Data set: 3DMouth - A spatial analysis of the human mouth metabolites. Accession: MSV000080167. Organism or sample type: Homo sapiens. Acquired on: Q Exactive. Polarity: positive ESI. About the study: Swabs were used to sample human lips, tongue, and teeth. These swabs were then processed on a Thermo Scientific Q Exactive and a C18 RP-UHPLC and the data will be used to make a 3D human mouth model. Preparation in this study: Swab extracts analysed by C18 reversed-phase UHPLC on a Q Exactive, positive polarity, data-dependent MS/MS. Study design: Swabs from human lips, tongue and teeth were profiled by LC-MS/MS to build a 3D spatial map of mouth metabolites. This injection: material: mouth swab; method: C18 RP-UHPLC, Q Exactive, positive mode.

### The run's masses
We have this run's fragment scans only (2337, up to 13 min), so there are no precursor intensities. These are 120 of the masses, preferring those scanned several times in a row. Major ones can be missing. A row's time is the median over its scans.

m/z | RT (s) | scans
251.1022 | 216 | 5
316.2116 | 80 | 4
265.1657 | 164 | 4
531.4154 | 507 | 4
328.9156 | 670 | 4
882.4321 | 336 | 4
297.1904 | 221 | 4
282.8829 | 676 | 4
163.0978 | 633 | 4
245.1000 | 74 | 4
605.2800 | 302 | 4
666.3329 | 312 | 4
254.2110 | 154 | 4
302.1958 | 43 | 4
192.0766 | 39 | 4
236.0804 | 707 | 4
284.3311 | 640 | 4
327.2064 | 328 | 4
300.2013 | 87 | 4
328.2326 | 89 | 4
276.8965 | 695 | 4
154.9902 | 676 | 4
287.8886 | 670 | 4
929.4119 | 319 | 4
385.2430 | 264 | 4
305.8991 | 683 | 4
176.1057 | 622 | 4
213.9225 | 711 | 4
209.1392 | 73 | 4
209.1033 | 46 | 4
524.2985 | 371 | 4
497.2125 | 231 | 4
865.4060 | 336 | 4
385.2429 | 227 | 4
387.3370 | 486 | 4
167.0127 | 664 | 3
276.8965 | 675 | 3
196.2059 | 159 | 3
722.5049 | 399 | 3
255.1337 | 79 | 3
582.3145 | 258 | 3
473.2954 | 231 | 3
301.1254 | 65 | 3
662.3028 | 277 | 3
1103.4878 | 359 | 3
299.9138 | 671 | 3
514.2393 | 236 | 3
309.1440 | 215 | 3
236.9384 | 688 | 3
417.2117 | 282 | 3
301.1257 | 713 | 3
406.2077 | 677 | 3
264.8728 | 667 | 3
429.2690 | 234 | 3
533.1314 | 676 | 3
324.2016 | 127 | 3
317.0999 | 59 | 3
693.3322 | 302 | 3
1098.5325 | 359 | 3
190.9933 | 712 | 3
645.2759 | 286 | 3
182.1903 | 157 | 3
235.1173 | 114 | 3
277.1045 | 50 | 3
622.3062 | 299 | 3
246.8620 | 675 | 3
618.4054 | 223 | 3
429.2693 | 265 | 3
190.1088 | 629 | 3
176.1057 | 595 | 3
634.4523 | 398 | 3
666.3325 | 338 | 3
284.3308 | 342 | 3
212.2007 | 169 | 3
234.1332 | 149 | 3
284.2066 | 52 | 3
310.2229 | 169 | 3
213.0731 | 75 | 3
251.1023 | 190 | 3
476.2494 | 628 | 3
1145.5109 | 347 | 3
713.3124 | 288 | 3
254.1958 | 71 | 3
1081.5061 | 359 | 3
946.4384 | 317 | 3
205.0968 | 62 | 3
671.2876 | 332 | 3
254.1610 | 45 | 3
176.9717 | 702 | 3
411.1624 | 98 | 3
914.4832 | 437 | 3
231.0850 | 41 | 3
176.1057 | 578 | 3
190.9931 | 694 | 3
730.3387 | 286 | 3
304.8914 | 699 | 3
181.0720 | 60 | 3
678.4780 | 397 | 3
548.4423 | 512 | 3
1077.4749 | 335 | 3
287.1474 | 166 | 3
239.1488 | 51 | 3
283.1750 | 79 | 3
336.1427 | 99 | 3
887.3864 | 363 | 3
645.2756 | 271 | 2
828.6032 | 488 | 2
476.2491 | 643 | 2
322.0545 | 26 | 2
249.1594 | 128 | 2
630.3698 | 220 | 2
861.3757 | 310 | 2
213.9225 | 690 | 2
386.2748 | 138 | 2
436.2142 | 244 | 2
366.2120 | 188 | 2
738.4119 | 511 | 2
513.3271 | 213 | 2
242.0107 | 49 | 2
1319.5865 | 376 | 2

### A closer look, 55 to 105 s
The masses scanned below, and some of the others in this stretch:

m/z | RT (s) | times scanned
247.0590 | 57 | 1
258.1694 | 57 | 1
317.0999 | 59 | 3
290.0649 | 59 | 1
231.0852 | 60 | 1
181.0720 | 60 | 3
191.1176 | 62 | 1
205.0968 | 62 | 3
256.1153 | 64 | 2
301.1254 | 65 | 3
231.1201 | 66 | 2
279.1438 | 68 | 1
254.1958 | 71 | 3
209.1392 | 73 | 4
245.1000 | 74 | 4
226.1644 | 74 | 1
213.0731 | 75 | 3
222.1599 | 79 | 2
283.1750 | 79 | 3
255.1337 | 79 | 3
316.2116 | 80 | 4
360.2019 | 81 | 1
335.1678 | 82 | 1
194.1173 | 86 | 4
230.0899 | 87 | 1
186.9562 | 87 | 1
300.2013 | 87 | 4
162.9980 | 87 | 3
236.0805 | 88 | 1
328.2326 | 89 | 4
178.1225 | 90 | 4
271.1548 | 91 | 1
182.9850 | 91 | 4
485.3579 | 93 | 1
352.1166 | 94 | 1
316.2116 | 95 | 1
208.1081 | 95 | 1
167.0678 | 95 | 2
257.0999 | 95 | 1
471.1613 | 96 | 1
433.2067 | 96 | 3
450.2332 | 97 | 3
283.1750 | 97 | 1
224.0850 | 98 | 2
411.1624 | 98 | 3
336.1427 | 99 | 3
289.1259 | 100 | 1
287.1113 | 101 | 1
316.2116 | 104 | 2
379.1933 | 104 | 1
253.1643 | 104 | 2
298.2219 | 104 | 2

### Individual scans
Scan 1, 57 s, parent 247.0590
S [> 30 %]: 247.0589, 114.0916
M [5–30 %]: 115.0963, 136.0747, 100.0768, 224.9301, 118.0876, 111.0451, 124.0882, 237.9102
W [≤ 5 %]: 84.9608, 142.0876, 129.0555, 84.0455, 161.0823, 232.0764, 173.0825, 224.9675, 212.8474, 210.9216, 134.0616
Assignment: The ion is C9H12KN4O2+. Another ion of the same compound would help confirm this. (p = 0.93).
Fragment ions: 247.0589 C9H12KN4O2+ precursor | 161.0823 C8H9N4+ | 142.0876 C7H12NO2+ | 136.0747 C6H8N4+• | 124.0882 C6H10N3+ | 114.0916 C6H12NO+ | 111.0451 C6H7O2+ | 100.0768 C5H10NO+ | 84.0455 C4H6NO+

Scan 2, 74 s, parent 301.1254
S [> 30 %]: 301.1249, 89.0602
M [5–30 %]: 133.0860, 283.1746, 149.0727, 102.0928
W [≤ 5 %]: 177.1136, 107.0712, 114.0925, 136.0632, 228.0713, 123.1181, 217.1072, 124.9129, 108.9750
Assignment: Low-mass fragments fit 123.1181 C9H15+, 107.0712 C4H11O3+, 89.0602 C4H9O2+. Formula: undetermined. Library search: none.

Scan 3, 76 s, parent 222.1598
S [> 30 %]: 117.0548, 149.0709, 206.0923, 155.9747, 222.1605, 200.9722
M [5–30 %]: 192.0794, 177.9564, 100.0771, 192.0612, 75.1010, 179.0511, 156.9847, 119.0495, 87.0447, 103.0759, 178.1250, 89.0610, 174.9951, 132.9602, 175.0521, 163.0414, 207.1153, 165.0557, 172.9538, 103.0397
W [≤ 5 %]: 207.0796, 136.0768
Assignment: Likely formula C12H19N3O ([M+H]+, ion C12H20N3O+). Some main peaks are unassigned, so the spectrum may be mixed.

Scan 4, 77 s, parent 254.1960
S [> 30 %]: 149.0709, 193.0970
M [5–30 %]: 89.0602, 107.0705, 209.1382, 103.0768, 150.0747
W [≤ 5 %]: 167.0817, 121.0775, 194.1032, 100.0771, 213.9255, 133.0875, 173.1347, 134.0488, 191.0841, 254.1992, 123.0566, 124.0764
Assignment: Tentative composition C11H28NO5+. A better scan would help confirm this. Some main peaks are unassigned, so the spectrum may be mixed.

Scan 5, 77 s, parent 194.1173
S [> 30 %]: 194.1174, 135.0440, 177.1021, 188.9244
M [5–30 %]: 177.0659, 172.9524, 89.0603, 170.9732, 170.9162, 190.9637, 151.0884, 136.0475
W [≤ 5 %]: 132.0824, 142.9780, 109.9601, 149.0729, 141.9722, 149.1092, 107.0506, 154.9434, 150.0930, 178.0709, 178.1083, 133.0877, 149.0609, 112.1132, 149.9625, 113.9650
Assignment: The ion is C11H16NO2+.

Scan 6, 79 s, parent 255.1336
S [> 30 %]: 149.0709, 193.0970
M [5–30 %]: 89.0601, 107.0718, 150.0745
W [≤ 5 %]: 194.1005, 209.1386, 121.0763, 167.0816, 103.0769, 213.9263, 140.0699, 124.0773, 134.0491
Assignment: Tentatively Cc1ccc(NC(=O)OCCOCCO)cc1N or a related isomer (C12H18N2O4, [M+H]+). (p = 0.51).
Possible structures for C12H18N2O4 [M+H]+ (probability): 39% Cc1ccc(NC(=O)OCCOCCO)cc1N | 21% Cc1ccc(N)cc1NC(=O)OCCOCCO | 15% Cc1c(N)cccc1NC(=O)OCCOCCO | 25% none of these
Fragment ions: 193.0970 C10H13N2O2+ | 167.0816 C8H11N2O2+ | 149.0709 C8H9N2O+ | 121.0763 C7H9N2+ | 89.0601 C4H9O2+

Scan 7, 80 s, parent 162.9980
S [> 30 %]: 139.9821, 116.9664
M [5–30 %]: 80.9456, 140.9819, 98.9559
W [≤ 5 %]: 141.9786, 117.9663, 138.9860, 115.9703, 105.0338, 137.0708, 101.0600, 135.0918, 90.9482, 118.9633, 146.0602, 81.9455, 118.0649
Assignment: Likely inorganic or metal-containing ion. (p = 0.80)

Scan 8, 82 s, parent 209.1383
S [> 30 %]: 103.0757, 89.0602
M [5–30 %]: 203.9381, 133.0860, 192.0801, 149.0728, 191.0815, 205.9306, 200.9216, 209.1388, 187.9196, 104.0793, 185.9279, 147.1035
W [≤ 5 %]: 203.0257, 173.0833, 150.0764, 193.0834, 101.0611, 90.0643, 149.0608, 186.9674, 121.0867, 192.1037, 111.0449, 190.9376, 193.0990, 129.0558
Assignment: Tentatively COCCOCCOCCOCCO or a related isomer (C9H20O5, [M+H]+). (p = 0.52). Likely class: Organooxygen compounds.
Possible structures for C9H20O5 [M+H]+ (probability): 34% COCCOCCOCCOCCO | 66% none of these
Fragment ions: 209.1388 C9H21O5+ precursor | 103.0757 C5H11O2+ | 89.0602 C4H9O2+

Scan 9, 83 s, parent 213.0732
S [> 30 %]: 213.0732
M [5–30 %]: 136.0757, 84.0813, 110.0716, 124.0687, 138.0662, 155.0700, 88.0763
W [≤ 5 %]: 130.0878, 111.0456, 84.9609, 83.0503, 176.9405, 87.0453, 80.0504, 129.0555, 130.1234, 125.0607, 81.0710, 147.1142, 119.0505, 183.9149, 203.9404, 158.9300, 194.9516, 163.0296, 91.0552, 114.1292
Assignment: Low-mass fragments fit 138.0662 C6H8N3O+, 129.0555 C6H9O3+, 83.0503 C5H7O+, 81.0710 C6H9+. Formula: undetermined. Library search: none.

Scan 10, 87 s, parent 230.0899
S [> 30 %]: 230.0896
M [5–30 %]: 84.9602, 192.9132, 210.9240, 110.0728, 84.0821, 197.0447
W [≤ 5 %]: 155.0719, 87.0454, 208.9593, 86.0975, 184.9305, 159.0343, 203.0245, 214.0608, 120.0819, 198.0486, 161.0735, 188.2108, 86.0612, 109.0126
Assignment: The ion is C10H13N3NaO2+. Another ion of the same compound would help confirm this.

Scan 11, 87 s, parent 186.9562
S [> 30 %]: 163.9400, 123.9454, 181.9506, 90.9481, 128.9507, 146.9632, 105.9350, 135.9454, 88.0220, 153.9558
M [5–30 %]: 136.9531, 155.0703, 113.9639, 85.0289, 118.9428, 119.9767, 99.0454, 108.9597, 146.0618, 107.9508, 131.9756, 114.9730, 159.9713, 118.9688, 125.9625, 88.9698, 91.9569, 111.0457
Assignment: Likely inorganic or metal-containing ion. (p = 0.80)

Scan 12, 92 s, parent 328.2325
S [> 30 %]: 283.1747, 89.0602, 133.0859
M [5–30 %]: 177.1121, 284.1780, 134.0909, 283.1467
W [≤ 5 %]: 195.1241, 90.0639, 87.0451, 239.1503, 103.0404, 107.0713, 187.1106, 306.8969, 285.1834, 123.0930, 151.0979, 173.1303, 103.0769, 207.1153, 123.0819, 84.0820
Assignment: Tentatively CCOCCOCCOCCOCCOCCOCCO (C14H30O7, [M+NH4]+). (p = 0.62). Likely class: Organooxygen compounds.
Possible structures for C14H30O7 [M+NH4]+ (probability): 62% CCOCCOCCOCCOCCOCCOCCO | 38% none of these
Fragment ions: 283.1747 C12H27O7+ | 195.1241 C8H19O5+ | 177.1121 C8H17O4+ | 89.0602 C4H9O2+

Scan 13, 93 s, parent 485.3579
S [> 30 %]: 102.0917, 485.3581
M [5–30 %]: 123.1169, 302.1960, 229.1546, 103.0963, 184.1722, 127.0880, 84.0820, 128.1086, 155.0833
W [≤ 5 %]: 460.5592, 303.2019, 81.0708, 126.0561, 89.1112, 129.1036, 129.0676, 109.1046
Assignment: Likely CC1(C)CC(OC(=O)CCC(=O)OC2CC(C)(C)N(CCO)C(C)(C)C2)CC(C)(C)N1CCO (C26H48N2O6, [M+H]+). (p = 0.71).
Possible structures for C26H48N2O6 [M+H]+ (probability): 71% CC1(C)CC(OC(=O)CCC(=O)OC2CC(C)(C)N(CCO)C(C)(C)C2)CC(C)(C)N1CCO | 4% CCON1C(C)(C)CC(OC(=O)CCC(=O)OC2CC(C)(C)N(OCC)C(C)(C)C2)CC1(C)C | 25% none of these
Fragment ions: 485.3581 C26H49N2O6+ precursor | 302.1960 C15H28NO5+ from *OC(=O)CCC(=O)OC1CC(C)(C)N(CCO)C(C)(C)C1 | 229.1546 C11H21N2O3+ | 123.1169 C9H15+ | 102.0917 C5H12NO+ | 84.0820 C5H10N+ tetrahydropyridinium (piperidine type)

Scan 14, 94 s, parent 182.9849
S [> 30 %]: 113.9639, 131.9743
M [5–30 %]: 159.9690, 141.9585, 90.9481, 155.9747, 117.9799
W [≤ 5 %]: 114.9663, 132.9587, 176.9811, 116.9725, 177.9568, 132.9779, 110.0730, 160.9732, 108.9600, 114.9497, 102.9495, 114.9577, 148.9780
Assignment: Likely inorganic or metal-containing ion. (p = 0.80)

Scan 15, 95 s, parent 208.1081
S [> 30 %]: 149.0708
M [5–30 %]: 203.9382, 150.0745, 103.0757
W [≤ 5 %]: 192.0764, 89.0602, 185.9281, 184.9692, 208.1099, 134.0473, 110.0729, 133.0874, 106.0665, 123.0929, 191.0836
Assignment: Likely formula C10H13N3O2 ([M+H]+, ion C10H14N3O2+). (p = 0.73).
Fragment ions: 208.1099 C10H14N3O2+ precursor | 192.0764 C9H10N3O2+ | 149.0708 C8H9N2O+ | 103.0757 C5H11O2+

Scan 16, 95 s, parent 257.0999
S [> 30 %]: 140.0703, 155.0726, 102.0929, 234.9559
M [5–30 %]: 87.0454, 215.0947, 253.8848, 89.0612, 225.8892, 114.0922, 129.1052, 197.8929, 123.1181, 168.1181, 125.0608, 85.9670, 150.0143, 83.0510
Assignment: Low-mass fragments fit 114.0922 C6H12NO+. Formula: undetermined. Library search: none.

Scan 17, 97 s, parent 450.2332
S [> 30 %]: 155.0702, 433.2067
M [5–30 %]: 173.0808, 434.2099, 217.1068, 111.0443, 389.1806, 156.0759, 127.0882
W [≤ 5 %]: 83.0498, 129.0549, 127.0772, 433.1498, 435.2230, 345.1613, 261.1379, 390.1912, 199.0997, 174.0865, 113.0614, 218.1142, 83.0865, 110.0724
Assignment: Likely 1,4,7,14,17,20-hexaoxacyclohexacosane-8,13,21,26-tetrone, O=C1CCCCC(=O)OCCOCCOC(=O)CCCCC(=O)OCCOCCO1 (C20H32O10, [M+NH4]+). (p = 0.74).
Possible structures for C20H32O10 [M+NH4]+ (probability): 74% 1,4,7,14,17,20-hexaoxacyclohexacosane-8,13,21,26-tetrone, O=C1CCCCC(=O)OCCOCCOC(=O)CCCCC(=O)OCCOCCO1 | 26% none of these
Fragment ions: 433.2067 C20H33O10+ | 389.1806 C18H29O9+ | 129.0549 C6H9O3+ | 111.0443 C6H7O2+ | 83.0498 C5H7O+

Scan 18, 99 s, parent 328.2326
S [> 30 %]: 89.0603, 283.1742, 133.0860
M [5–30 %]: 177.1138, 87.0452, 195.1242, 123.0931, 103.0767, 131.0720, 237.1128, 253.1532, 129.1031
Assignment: Tentatively CCOCCOCCOCCOCCOCCOCCO (C14H30O7, [M+NH4]+). (p = 0.62).
Possible structures for C14H30O7 [M+NH4]+ (probability): 62% CCOCCOCCOCCOCCOCCOCCO | 38% none of these
Fragment ions: 283.1742 C12H27O7+ | 195.1242 C8H19O5+ | 89.0603 C4H9O2+ | 87.0452 C4H7O2+

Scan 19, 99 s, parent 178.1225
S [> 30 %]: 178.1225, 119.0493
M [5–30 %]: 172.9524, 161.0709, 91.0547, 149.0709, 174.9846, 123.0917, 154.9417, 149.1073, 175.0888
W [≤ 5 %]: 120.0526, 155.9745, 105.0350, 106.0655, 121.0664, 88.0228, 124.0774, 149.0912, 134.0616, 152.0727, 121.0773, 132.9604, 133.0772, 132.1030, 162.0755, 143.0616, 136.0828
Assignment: The ion is C11H16NO+.

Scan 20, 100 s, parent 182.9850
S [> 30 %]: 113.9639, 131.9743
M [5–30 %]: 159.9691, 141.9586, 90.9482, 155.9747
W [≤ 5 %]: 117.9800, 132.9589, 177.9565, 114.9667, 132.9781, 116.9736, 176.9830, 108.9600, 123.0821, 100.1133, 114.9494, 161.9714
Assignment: Likely inorganic or metal-containing ion. (p = 0.80)

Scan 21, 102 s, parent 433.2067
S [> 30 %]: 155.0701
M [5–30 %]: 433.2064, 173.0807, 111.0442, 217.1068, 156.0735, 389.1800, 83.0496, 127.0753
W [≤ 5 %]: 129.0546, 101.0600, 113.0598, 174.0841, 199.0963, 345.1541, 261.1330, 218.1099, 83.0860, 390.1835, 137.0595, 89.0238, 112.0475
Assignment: Tentatively 1,4,7,14,17,20-hexaoxacyclohexacosane-8,13,21,26-tetrone, O=C1CCCCC(=O)OCCOCCOC(=O)CCCCC(=O)OCCOCCO1 (C20H32O10, [M+H]+). (p = 0.67).
Possible structures for C20H32O10 [M+H]+ (probability): 67% 1,4,7,14,17,20-hexaoxacyclohexacosane-8,13,21,26-tetrone, O=C1CCCCC(=O)OCCOCCOC(=O)CCCCC(=O)OCCOCCO1 | 33% none of these
Fragment ions: 433.2064 C20H33O10+ precursor | 389.1800 C18H29O9+ | 129.0546 C6H9O3+ | 127.0753 C7H11O2+ | 111.0442 C6H7O2+ | 83.0496 C5H7O+

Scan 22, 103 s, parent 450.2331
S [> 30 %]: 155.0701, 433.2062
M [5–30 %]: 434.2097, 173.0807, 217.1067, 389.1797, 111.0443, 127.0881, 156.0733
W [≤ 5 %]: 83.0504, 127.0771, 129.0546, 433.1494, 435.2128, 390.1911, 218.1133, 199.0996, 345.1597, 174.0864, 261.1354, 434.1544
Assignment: Likely 1,4,7,14,17,20-hexaoxacyclohexacosane-8,13,21,26-tetrone, O=C1CCCCC(=O)OCCOCCOC(=O)CCCCC(=O)OCCOCCO1 (C20H32O10, [M+NH4]+). (p = 0.74).
Possible structures for C20H32O10 [M+NH4]+ (probability): 74% 1,4,7,14,17,20-hexaoxacyclohexacosane-8,13,21,26-tetrone, O=C1CCCCC(=O)OCCOCCOC(=O)CCCCC(=O)OCCOCCO1 | 26% none of these
Fragment ions: 433.2062 C20H33O10+ | 389.1797 C18H29O9+ | 129.0546 C6H9O3+ | 111.0443 C6H7O2+

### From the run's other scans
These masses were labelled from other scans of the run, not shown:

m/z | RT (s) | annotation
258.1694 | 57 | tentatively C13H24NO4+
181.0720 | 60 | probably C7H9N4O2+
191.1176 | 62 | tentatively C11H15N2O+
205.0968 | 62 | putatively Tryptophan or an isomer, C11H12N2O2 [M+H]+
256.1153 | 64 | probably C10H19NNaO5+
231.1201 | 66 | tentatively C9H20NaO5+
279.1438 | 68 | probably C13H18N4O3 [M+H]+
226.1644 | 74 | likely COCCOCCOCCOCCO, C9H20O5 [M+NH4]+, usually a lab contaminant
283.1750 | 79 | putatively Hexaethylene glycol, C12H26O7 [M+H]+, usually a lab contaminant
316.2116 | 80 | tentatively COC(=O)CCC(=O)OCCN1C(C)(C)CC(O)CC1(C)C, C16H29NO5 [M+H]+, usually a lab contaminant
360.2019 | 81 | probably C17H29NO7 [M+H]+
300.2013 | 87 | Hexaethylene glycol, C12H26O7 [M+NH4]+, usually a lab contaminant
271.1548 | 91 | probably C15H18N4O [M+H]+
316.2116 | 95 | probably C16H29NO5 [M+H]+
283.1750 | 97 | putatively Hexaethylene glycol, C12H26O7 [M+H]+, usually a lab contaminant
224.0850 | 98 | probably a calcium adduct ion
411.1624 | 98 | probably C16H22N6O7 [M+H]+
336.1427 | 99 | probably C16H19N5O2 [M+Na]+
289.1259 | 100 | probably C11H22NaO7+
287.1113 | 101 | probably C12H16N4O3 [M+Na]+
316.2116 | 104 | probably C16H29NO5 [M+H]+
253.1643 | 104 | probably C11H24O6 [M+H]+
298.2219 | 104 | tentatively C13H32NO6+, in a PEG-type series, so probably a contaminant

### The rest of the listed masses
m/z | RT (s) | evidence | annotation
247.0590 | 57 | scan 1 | probably C9H12KN4O2+
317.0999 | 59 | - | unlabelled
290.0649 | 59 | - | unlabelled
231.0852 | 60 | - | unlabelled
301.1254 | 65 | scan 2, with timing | probably [M+Na]+ of the molecule that gives 279.1438 (C13H18N4O3)
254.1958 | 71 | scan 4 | tentatively C11H28NO5+ (the spectrum may be mixed)
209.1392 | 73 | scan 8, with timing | probably [M+H]+ of the molecule that gives 226.1644 (likely COCCOCCOCCOCCO), usually a lab contaminant
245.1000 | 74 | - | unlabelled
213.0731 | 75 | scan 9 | unlabelled
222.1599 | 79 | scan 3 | probably C12H19N3O [M+H]+ (the spectrum may be mixed)
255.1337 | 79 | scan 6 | tentatively Cc1ccc(NC(=O)OCCOCCO)cc1N or an isomer, C12H18N2O4 [M+H]+
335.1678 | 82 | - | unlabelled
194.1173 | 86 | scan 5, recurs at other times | probably C11H16NO2+ (perhaps background, or a peak's tail)
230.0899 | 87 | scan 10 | probably C10H13N3NaO2+
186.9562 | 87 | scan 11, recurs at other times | probably an inorganic or metal-containing ion (perhaps background, or a peak's tail)
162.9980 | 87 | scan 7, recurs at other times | probably an inorganic or metal-containing ion (perhaps background, or a peak's tail)
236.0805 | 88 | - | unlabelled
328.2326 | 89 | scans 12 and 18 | tentatively CCOCCOCCOCCOCCOCCOCCO, C14H30O7 [M+NH4]+, usually a lab contaminant
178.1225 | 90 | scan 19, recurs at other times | probably C11H16NO+ (perhaps background, or a peak's tail)
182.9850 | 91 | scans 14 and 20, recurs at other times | probably an inorganic or metal-containing ion (perhaps background, or a peak's tail)
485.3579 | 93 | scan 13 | likely CC1(C)CC(OC(=O)CCC(=O)OC2CC(C)(C)N(CCO)C(C)(C)C2)CC(C)(C)N1CCO, C26H48N2O6 [M+H]+, usually a lab contaminant
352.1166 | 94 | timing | probably [M+K]+ of the molecule that gives 336.1427 (C16H19N5O2)
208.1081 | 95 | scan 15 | probably C10H13N3O2 [M+H]+
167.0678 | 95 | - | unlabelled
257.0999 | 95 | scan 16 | unlabelled
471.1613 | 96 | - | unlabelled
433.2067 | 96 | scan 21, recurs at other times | tentatively 1,4,7,14,17,20-hexaoxacyclohexacosane-8,13,21,26-tetrone, C20H32O10 [M+H]+, usually a lab contaminant (perhaps background, or a peak's tail)
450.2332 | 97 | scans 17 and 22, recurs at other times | likely 1,4,7,14,17,20-hexaoxacyclohexacosane-8,13,21,26-tetrone, C20H32O10 [M+NH4]+, usually a lab contaminant (perhaps background, or a peak's tail)
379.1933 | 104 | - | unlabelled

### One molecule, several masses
- At 68 s, 2 masses probably come from one molecule, C13H18N4O3: 279.1438 [M+H]+ and 301.1254 [M+Na]+.
- At 74 s, 2 masses probably come from one molecule, likely COCCOCCOCCOCCO (C9H20O5), usually a lab contaminant: 226.1644 [M+NH4]+ and 209.1392 [M+H]+.
- At 99 s, 2 masses probably come from one molecule, C16H19N5O2: 336.1427 [M+Na]+ and 352.1166 [M+K]+.